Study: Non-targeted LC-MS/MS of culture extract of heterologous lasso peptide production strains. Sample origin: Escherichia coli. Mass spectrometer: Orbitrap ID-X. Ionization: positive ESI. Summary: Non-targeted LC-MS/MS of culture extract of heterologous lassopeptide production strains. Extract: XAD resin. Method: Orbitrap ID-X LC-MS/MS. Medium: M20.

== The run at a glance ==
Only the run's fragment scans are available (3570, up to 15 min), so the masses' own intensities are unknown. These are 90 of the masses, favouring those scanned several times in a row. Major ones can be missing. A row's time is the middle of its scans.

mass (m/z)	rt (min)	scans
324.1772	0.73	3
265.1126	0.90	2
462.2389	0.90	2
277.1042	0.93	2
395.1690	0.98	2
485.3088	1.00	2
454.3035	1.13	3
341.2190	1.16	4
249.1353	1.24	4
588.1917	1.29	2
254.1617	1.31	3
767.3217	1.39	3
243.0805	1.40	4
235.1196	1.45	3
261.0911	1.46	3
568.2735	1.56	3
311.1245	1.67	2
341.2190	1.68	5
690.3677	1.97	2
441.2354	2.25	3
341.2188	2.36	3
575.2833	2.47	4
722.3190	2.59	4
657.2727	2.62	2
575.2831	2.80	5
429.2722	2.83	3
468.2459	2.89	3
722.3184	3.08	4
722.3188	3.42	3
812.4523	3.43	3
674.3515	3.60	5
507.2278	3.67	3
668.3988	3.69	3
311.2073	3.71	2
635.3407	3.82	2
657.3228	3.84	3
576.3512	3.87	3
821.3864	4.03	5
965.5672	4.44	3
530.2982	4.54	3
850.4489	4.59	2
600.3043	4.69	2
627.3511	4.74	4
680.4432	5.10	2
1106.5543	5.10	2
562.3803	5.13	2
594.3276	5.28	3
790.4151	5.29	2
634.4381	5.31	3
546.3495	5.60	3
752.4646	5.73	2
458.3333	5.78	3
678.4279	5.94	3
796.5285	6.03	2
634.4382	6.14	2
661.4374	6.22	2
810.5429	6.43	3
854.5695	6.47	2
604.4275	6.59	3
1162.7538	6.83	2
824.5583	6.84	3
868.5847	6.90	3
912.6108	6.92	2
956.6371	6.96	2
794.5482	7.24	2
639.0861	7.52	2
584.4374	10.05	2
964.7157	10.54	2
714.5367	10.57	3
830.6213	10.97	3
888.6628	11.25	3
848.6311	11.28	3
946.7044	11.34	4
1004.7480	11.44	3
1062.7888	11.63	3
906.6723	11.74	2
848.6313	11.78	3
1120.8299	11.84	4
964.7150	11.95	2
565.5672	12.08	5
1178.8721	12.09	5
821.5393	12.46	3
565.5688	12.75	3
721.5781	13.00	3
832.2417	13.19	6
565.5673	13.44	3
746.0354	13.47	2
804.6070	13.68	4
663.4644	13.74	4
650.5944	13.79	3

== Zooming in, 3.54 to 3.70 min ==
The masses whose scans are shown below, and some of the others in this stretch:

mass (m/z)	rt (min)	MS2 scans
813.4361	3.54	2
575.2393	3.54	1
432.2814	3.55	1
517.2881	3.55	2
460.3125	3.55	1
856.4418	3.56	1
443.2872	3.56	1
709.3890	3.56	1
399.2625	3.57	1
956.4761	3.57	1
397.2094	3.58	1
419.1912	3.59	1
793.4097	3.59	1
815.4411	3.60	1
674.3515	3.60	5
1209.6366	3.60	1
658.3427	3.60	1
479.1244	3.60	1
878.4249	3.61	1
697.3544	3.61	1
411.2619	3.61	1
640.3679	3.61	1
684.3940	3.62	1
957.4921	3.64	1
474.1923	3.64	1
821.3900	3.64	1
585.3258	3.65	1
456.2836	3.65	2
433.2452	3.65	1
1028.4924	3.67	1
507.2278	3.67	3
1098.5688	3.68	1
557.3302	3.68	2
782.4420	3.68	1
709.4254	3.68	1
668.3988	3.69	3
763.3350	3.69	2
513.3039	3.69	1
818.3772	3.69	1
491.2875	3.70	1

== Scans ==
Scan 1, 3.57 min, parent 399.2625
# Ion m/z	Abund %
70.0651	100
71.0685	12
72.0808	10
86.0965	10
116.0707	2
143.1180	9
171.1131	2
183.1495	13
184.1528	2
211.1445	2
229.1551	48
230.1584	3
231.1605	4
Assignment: Tentatively CCC(C)C(NC(=O)C1CCCN1C(=O)C(NC(=O)C(C)N)C(C)C)C(=O)O or a related isomer (C19H34N4O5, [M+H]+).
Possible structures for C19H34N4O5 [M+H]+ (probability): CCC(C)C(NC(=O)C1CCCN1C(=O)C(NC(=O)C(C)N)C(C)C)C(=O)O, p=36%; CC(C)CC(NC(=O)C1CCCN1C(=O)C(NC(=O)C(C)N)C(C)C)C(=O)O (in silico), p=3%; something else, p=61%
Fragment ions: 70.0651 = C4H8N+; 72.0808 = C4H10N+; 86.0965 = C5H12N+; 143.1180 = C7H15N2O+; 183.1495 = C10H19N2O+; 229.1551 = C11H21N2O3+

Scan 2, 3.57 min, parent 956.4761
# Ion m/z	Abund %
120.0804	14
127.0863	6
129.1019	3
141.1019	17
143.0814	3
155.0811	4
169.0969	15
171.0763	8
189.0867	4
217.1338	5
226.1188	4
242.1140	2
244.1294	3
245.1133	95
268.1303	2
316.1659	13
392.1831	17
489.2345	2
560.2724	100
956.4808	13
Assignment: Small ions: 171.0763 C7H11N2O3+, 120.0804 C8H10N+.

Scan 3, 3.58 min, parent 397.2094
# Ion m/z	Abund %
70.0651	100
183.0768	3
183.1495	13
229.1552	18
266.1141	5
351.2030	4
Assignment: Ion C18H29N4O6+, likely [M+H]+ of C18H28N4O6; structure open.
Possible structures for C18H28N4O6 [M+H]+ (probability): CCC(C)C(NC(=O)C1CCCN1C(=O)CNC(=O)C1CCC(=O)N1)C(=O)O (in silico), p=11%; CC(C)CC(NC(=O)C1CCCN1C(=O)CNC(=O)C1CCC(=O)N1)C(=O)O (in silico), p=3%; something else, p=86%
Fragment ions: 70.0651 = C4H8N+; 183.1495 = C10H19N2O+; 229.1552 = C11H21N2O3+; 266.1141 = C12H16N3O4+; 351.2030 = C17H27N4O4+ loss of CH2O2

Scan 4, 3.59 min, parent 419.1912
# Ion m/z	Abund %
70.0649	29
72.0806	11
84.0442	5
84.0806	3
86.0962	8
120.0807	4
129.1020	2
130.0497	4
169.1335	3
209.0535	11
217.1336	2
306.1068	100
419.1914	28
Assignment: Comes out with scan 3, and the two masses fit one molecule, C18H28N4O6, as [M+H]+ there and [M+Na]+ here. The ion is then C18H28N4NaO6+.
Fragment ions: 70.0649 = C4H8N+; 72.0806 = C4H10N+; 84.0442 = C4H6NO+; 86.0962 = C5H12N+; 209.0535 = C7H10N2NaO4+; 306.1068 = C12H17N3NaO5+; 419.1914 = precursor

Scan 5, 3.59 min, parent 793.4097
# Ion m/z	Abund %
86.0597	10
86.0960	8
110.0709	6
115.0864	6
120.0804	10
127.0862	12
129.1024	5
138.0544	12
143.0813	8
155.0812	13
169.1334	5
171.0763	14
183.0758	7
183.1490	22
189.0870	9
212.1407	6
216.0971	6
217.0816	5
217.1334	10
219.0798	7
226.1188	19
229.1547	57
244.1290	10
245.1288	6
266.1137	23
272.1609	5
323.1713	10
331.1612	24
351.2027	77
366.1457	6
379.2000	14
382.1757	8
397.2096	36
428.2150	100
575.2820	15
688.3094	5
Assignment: Comes out with scan 3, and together they fit one molecule, C18H28N4O6, as [M+H]+ there and [2M+H]+ here. The ion is then C36H57N8O12+.
Possible structures for C18H28N4O6 [2M+H]+ (probability): CCC(C)C(NC(=O)C1CCCN1C(=O)CNC(=O)C1CCC(=O)N1)C(=O)O (in silico), p=16%; CC(C)CC(NC(=O)C1CCCN1C(=O)CNC(=O)C1CCC(=O)N1)C(=O)O (in silico), p=3%; something else, p=81%
Fragment ions: 86.0597 = C4H8NO+; 86.0960 = C5H12N+; 110.0709 = C5H8N3+; 115.0864 = C5H11N2O+; 120.0804 = C8H10N+; 127.0862 = C6H11N2O+; 129.1024 = C6H13N2O+; 138.0544 = C7H8NO2+; 143.0813 = C6H11N2O2+; 155.0812 = C7H11N2O2+; 169.1334 = C9H17N2O+; 171.0763 = C7H11N2O3+; 183.0758 = C8H11N2O3+; 183.1490 = C10H19N2O+; 189.0870 = C7H13N2O4+; 217.0816 = C8H13N2O5+; 217.1334 = C13H17N2O+; 219.0798 = C16H11O+; 226.1188 = C10H16N3O3+; 229.1547 = C11H21N2O3+; 244.1290 = C10H18N3O4+; 245.1288 = C14H17N2O2+; 266.1137 = C12H16N3O4+; 379.2000 = C19H23N8O+; 382.1757 = C21H24N3O4+; 428.2150 = C18H30N5O7+

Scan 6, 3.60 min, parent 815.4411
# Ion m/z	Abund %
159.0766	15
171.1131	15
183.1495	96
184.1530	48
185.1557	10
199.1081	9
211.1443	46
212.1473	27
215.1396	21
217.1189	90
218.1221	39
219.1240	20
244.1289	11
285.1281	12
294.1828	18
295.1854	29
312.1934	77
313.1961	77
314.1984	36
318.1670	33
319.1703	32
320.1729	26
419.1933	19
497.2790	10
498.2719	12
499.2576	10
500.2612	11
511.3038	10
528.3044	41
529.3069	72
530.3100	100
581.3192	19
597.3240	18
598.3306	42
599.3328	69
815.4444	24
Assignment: Small ions: 171.1131 C8H15N2O2+, 159.0766 C6H11N2O3+.

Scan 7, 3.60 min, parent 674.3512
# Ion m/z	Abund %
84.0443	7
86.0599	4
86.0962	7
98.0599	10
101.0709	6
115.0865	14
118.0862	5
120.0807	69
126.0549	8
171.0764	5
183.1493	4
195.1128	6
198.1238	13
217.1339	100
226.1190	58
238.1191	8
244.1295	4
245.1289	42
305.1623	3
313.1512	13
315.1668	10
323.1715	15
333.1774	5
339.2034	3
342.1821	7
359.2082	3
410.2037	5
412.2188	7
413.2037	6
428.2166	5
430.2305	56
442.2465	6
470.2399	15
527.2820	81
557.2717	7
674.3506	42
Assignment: [M+H]+ of C32H47N7O9; probably CC(C)C(NC(=O)C(CO)NC(=O)C(CCC(N)=O)NC(=O)C1CCCN1C(=O)C1CCCN1C(=O)C(N)Cc1ccccc1)C(=O)O or a near isomer.
Fragment ions: 84.0443 = C4H6NO+; 86.0962 = C5H12N+; 98.0599 = C5H8NO+; 101.0709 = C4H9N2O+; 115.0865 = C5H11N2O+; 118.0862 = C5H12NO2+; 120.0807 = C8H10N+; 126.0549 = C6H8NO2+; 171.0764 = C7H11N2O3+; 183.1493 = C10H19N2O+; 195.1128 = C10H15N2O2+; 198.1238 = C9H16N3O2+; 217.1339 = C13H17N2O+; 226.1190 = C10H16N3O3+; 238.1191 = C11H16N3O3+; 244.1295 = C10H18N3O4+; 245.1289 = C14H17N2O2+; 313.1512 = C13H21N4O5+; 315.1668 = C13H23N4O5+; 333.1774 = C13H25N4O6+; 342.1821 = C19H24N3O3+; 410.2037 = C18H28N5O6+; 412.2188 = C18H30N5O6+; 413.2037 = C18H29N4O7+; 430.2305 = C18H32N5O7+; 527.2820 = C23H39N6O8+; 557.2717 = C27H37N6O7+; 674.3506 = precursor

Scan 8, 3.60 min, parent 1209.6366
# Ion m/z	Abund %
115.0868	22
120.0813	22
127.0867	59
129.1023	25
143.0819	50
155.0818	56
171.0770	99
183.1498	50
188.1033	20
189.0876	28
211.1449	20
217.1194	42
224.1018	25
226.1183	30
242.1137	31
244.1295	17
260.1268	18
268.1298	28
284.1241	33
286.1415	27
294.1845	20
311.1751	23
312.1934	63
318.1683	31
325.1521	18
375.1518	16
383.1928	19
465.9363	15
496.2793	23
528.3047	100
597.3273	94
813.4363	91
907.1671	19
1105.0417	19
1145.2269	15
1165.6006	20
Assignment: Small ions: 171.0770 C7H11N2O3+, 155.0818 C7H11N2O2+, 143.0819 C6H11N2O2+, 129.1023 C6H13N2O+, 127.0867 C6H11N2O+, 120.0813 C8H10N+, 115.0868 C5H11N2O+. Often a marker: 120.0813 (phenylalanine immonium); isomers are possible.

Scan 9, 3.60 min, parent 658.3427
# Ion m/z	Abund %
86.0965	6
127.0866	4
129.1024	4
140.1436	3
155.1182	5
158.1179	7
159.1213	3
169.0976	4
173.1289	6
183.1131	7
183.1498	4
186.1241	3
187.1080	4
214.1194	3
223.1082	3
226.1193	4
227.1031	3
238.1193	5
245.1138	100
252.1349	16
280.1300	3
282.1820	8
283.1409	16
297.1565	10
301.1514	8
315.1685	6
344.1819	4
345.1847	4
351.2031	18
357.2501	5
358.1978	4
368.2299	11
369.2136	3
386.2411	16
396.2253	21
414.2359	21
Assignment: Ion C28H48N7O11+, likely [M+H]+ of C28H47N7O11; structure open.
Fragment ions: 86.0965 = C5H12N+; 155.1182 = C8H15N2O+; 158.1179 = C8H16NO2+; 169.0976 = C8H13N2O2+; 173.1289 = C8H17N2O2+; 183.1131 = C9H15N2O2+; 238.1193 = C11H16N3O3+; 252.1349 = C12H18N3O3+; 282.1820 = C14H24N3O3+; 283.1409 = C12H19N4O4+; 297.1565 = C13H21N4O4+; 301.1514 = C12H21N4O5+; 351.2031 = C17H27N4O4+; 357.2501 = C17H33N4O4+; 368.2299 = C17H30N5O4+; 386.2411 = C17H32N5O5+; 396.2253 = C18H30N5O5+; 414.2359 = C18H32N5O6+

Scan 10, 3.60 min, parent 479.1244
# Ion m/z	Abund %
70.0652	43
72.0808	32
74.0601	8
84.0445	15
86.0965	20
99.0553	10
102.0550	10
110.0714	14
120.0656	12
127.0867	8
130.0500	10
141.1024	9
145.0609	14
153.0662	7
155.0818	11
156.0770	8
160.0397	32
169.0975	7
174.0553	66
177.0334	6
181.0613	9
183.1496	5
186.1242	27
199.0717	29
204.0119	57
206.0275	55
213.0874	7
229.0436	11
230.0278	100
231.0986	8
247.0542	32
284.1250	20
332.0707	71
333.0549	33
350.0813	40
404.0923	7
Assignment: Ion C20H23N4O8S+, likely [M+H]+ of C20H22N4O8S; structure open.
Fragment ions: 70.0652 = C4H8N+; 72.0808 = C4H10N+; 74.0601 = C3H8NO+; 84.0445 = C4H6NO+; 86.0965 = C5H12N+; 99.0553 = C4H7N2O+; 102.0550 = C4H8NO2+; 110.0714 = C5H8N3+; 120.0656 = C4H10NO3+; 127.0867 = C6H11N2O+; 130.0500 = C5H8NO3+; 141.1024 = C7H13N2O+; 145.0609 = C5H9N2O3+; 153.0662 = C7H9N2O2+; 155.0818 = C7H11N2O2+; 156.0770 = C6H10N3O2+; 160.0397 = C9H6NO2+; 169.0975 = C8H13N2O2+; 174.0553 = C10H8NO2+; 181.0613 = C8H9N2O3+; 186.1242 = C8H16N3O2+; 199.0717 = C8H11N2O4+; 204.0119 = C10H6NO2S+; 206.0275 = C10H8NO2S+; 213.0874 = C9H13N2O4+; 229.0436 = C12H9N2OS+; 230.0278 = C12H8NO2S+; 231.0986 = C9H15N2O5+; 284.1250 = C12H18N3O5+; 332.0707 = C15H14N3O4S+; 333.0549 = C15H13N2O5S+; 350.0813 = C15H16N3O5S+; 404.0923 = C18H18N3O6S+ loss of C2H5NO2

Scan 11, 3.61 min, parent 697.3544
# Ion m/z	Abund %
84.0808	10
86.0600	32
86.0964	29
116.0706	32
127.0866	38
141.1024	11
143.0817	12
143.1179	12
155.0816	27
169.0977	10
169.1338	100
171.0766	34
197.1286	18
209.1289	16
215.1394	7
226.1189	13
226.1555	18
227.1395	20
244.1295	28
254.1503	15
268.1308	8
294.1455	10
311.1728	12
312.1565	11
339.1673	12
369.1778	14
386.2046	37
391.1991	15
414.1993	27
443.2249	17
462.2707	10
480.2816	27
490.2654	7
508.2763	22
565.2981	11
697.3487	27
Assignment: Small ions: 171.0766 C7H11N2O3+, 169.1338 C9H17N2O+, 169.0977 C8H13N2O2+, 155.0816 C7H11N2O2+, 143.1179 C7H15N2O+, 143.0817 C6H11N2O2+, 141.1024 C7H13N2O+, 127.0866 C6H11N2O+, 116.0706 C5H10NO2+, 86.0964 C5H12N+, 86.0600 C4H8NO+, 84.0808 C5H10N+. Often a marker: 86.0964 (leucine or isoleucine immonium); isomers are possible.

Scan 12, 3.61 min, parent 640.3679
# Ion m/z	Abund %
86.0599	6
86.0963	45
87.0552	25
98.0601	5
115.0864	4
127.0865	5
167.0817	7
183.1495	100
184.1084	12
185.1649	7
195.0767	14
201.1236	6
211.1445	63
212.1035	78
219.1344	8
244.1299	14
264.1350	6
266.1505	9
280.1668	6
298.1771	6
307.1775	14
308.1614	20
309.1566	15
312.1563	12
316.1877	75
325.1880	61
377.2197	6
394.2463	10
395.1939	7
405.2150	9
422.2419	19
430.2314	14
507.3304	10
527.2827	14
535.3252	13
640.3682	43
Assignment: Ion C29H50N7O9+, likely [M+H]+ of C29H49N7O9; structure open. Likely class: Polypeptides.
Fragment ions: 86.0599 = C4H8NO+; 86.0963 = C5H12N+; 87.0552 = C3H7N2O+; 98.0601 = C5H8NO+; 115.0864 = C5H11N2O+; 127.0865 = C6H11N2O+; 167.0817 = C8H11N2O2+; 183.1495 = C10H19N2O+; 184.1084 = C8H14N3O2+; 185.1649 = C10H21N2O+; 195.0767 = C9H11N2O3+; 201.1236 = C9H17N2O3+; 211.1445 = C11H19N2O2+; 212.1035 = C9H14N3O3+; 219.1344 = C9H19N2O4+; 264.1350 = C13H18N3O3+; 266.1505 = C13H20N3O3+; 307.1775 = C15H23N4O3+; 309.1566 = C14H21N4O4+; 325.1880 = C15H25N4O4+; 422.2419 = C22H34N2O6+•; 507.3304 = C25H43N6O5+; 527.2827 = C23H39N6O8+; 535.3252 = C26H43N6O6+; 640.3682 = precursor

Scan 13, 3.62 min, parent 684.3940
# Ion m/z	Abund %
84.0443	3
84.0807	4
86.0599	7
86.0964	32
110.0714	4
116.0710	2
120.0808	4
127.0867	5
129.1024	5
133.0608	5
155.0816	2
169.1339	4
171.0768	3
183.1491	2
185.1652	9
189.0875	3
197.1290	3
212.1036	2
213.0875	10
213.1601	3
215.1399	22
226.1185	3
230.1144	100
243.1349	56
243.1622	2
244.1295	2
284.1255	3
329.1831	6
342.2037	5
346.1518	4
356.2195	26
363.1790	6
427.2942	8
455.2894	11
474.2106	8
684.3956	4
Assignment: Ion C31H54N7O10+, likely [M+H]+ of C31H53N7O10; structure open.
Fragment ions: 86.0599 = C4H8NO+; 86.0964 = C5H12N+; 127.0867 = C6H11N2O+; 129.1024 = C6H13N2O+; 133.0608 = C4H9N2O3+; 169.1339 = C9H17N2O+; 185.1652 = C10H21N2O+; 215.1399 = C10H19N2O3+; 329.1831 = C14H25N4O5+; 346.1518 = C16H20N5O4+; 684.3956 = precursor

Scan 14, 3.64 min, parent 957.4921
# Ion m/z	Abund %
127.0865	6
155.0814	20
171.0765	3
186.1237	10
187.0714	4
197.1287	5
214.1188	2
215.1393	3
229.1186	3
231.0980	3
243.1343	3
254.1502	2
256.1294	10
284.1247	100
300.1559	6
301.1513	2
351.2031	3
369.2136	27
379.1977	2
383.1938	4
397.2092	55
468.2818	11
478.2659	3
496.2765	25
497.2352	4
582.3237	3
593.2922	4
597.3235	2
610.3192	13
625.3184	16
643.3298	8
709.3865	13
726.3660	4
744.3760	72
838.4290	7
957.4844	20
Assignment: Small ions: 155.0814 C7H11N2O2+, 127.0865 C6H11N2O+.

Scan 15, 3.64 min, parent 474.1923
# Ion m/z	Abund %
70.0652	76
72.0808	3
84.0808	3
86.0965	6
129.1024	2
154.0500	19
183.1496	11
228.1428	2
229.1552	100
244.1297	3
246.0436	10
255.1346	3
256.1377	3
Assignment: Best ion formula, uncertain: C20H32N3O8S+.
Fragment ions: 70.0652 = C4H8N+; 86.0965 = C5H12N+; 154.0500 = C7H8NO3+; 183.1496 = C10H19N2O+; 229.1552 = C11H21N2O3+; 246.0436 = C9H12NO5S+

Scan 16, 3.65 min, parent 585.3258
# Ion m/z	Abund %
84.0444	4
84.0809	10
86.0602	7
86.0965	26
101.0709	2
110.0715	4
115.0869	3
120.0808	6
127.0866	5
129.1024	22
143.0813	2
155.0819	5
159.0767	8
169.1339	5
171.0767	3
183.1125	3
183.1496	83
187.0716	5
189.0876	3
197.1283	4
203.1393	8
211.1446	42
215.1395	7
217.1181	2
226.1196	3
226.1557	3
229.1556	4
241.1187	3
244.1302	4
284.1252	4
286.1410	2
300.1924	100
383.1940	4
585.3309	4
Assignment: Ion C26H45N6O9+, likely [M+H]+ of C26H44N6O9; structure open.
Fragment ions: 84.0809 = C5H10N+; 86.0602 = C4H8NO+; 86.0965 = C5H12N+; 120.0808 = C8H10N+; 127.0866 = C6H11N2O+; 129.1024 = C6H13N2O+; 155.0819 = C7H11N2O2+; 159.0767 = C6H11N2O3+; 169.1339 = C9H17N2O+; 183.1496 = C10H19N2O+; 187.0716 = C7H11N2O4+; 197.1283 = C10H17N2O2+; 203.1393 = C9H19N2O3+; 211.1446 = C11H19N2O2+; 215.1395 = C10H19N2O3+; 300.1924 = C14H26N3O4+; 585.3309 = precursor

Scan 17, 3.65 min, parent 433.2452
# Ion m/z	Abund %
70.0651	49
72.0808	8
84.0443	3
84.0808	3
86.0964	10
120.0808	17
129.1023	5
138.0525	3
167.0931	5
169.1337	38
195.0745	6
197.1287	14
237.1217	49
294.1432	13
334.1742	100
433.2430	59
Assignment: Small ions: 169.1337 C9H17N2O+, 167.0931 C7H11N4O+, 120.0808 C8H10N+, 86.0964 C5H12N+, 72.0808 C4H10N+, 70.0651 C4H8N+. Often a marker: 120.0808 (phenylalanine immonium), 70.0651 (proline immonium); isomers are possible.

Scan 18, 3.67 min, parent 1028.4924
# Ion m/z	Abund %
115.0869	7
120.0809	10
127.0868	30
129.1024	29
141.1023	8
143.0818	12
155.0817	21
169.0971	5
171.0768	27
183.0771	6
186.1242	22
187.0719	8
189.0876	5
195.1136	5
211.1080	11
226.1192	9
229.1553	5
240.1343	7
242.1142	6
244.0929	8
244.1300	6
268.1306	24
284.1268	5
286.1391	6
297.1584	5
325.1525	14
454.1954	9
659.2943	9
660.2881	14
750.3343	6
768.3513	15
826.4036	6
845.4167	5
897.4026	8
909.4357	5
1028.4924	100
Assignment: Small ions: 171.0768 C7H11N2O3+, 169.0971 C8H13N2O2+, 155.0817 C7H11N2O2+, 143.0818 C6H11N2O2+, 141.1023 C7H13N2O+, 129.1024 C6H13N2O+, 127.0868 C6H11N2O+, 120.0809 C8H10N+, 115.0869 C5H11N2O+. Often a marker: 120.0809 (phenylalanine immonium); isomers are possible.

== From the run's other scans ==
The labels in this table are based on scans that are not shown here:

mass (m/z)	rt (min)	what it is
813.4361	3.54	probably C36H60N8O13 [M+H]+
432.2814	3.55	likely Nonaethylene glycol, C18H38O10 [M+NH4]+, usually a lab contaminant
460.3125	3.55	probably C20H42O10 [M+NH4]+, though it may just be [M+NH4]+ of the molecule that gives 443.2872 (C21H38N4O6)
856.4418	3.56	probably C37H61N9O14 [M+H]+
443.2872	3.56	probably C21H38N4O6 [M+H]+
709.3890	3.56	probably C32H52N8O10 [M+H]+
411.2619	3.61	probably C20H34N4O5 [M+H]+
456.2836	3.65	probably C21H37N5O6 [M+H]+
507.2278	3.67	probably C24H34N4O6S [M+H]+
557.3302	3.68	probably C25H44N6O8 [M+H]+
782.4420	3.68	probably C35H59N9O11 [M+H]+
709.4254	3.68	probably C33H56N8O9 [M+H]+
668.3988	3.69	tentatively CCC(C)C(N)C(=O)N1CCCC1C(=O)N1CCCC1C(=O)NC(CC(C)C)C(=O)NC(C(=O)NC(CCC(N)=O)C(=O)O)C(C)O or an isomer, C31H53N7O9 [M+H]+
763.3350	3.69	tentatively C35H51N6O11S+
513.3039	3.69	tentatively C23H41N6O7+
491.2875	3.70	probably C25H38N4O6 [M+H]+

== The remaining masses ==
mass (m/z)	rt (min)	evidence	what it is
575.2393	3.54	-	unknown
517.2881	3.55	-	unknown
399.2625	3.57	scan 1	tentatively CCC(C)C(NC(=O)C1CCCN1C(=O)C(NC(=O)C(C)N)C(C)C)C(=O)O or an isomer, C19H34N4O5 [M+H]+
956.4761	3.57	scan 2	unknown
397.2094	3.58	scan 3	probably C18H28N4O6 [M+H]+
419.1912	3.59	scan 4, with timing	probably [M+Na]+ of the molecule that gives 397.2094 (C18H28N4O6)
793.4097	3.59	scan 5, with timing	probably [2M+H]+ of the molecule that gives 397.2094 (C18H28N4O6)
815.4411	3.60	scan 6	unknown
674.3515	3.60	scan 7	likely CC(C)C(NC(=O)C(CO)NC(=O)C(CCC(N)=O)NC(=O)C1CCCN1C(=O)C1CCCN1C(=O)C(N)Cc1ccccc1)C(=O)O or an isomer, C32H47N7O9 [M+H]+
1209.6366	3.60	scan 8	unknown
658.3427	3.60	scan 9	probably C28H47N7O11 [M+H]+
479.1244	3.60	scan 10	probably C20H22N4O8S [M+H]+
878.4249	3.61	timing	probably [M+Na]+ of the molecule that gives 856.4418 (C37H61N9O14)
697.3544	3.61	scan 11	unknown
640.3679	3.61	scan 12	probably C29H49N7O9 [M+H]+
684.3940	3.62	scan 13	probably C31H53N7O10 [M+H]+
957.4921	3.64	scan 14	unknown
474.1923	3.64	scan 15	tentatively C20H32N3O8S+
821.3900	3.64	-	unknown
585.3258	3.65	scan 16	probably C26H44N6O9 [M+H]+
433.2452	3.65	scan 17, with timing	probably [M+Na]+ of the molecule that gives 411.2619 (C20H34N4O5)
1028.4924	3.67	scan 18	unknown
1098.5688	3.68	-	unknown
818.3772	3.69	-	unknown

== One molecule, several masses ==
- At 3.56 min, 2 masses probably come from one molecule, C37H61N9O14: 856.4418 [M+H]+ and 878.4249 [M+Na]+.
- At 3.58 min, 3 masses probably come from one molecule, C18H28N4O6: 397.2094 [M+H]+, 419.1912 [M+Na]+ and 793.4097 [2M+H]+.
- At 3.61 min, 2 masses probably come from one molecule, C20H34N4O5: 411.2619 [M+H]+ and 433.2452 [M+Na]+.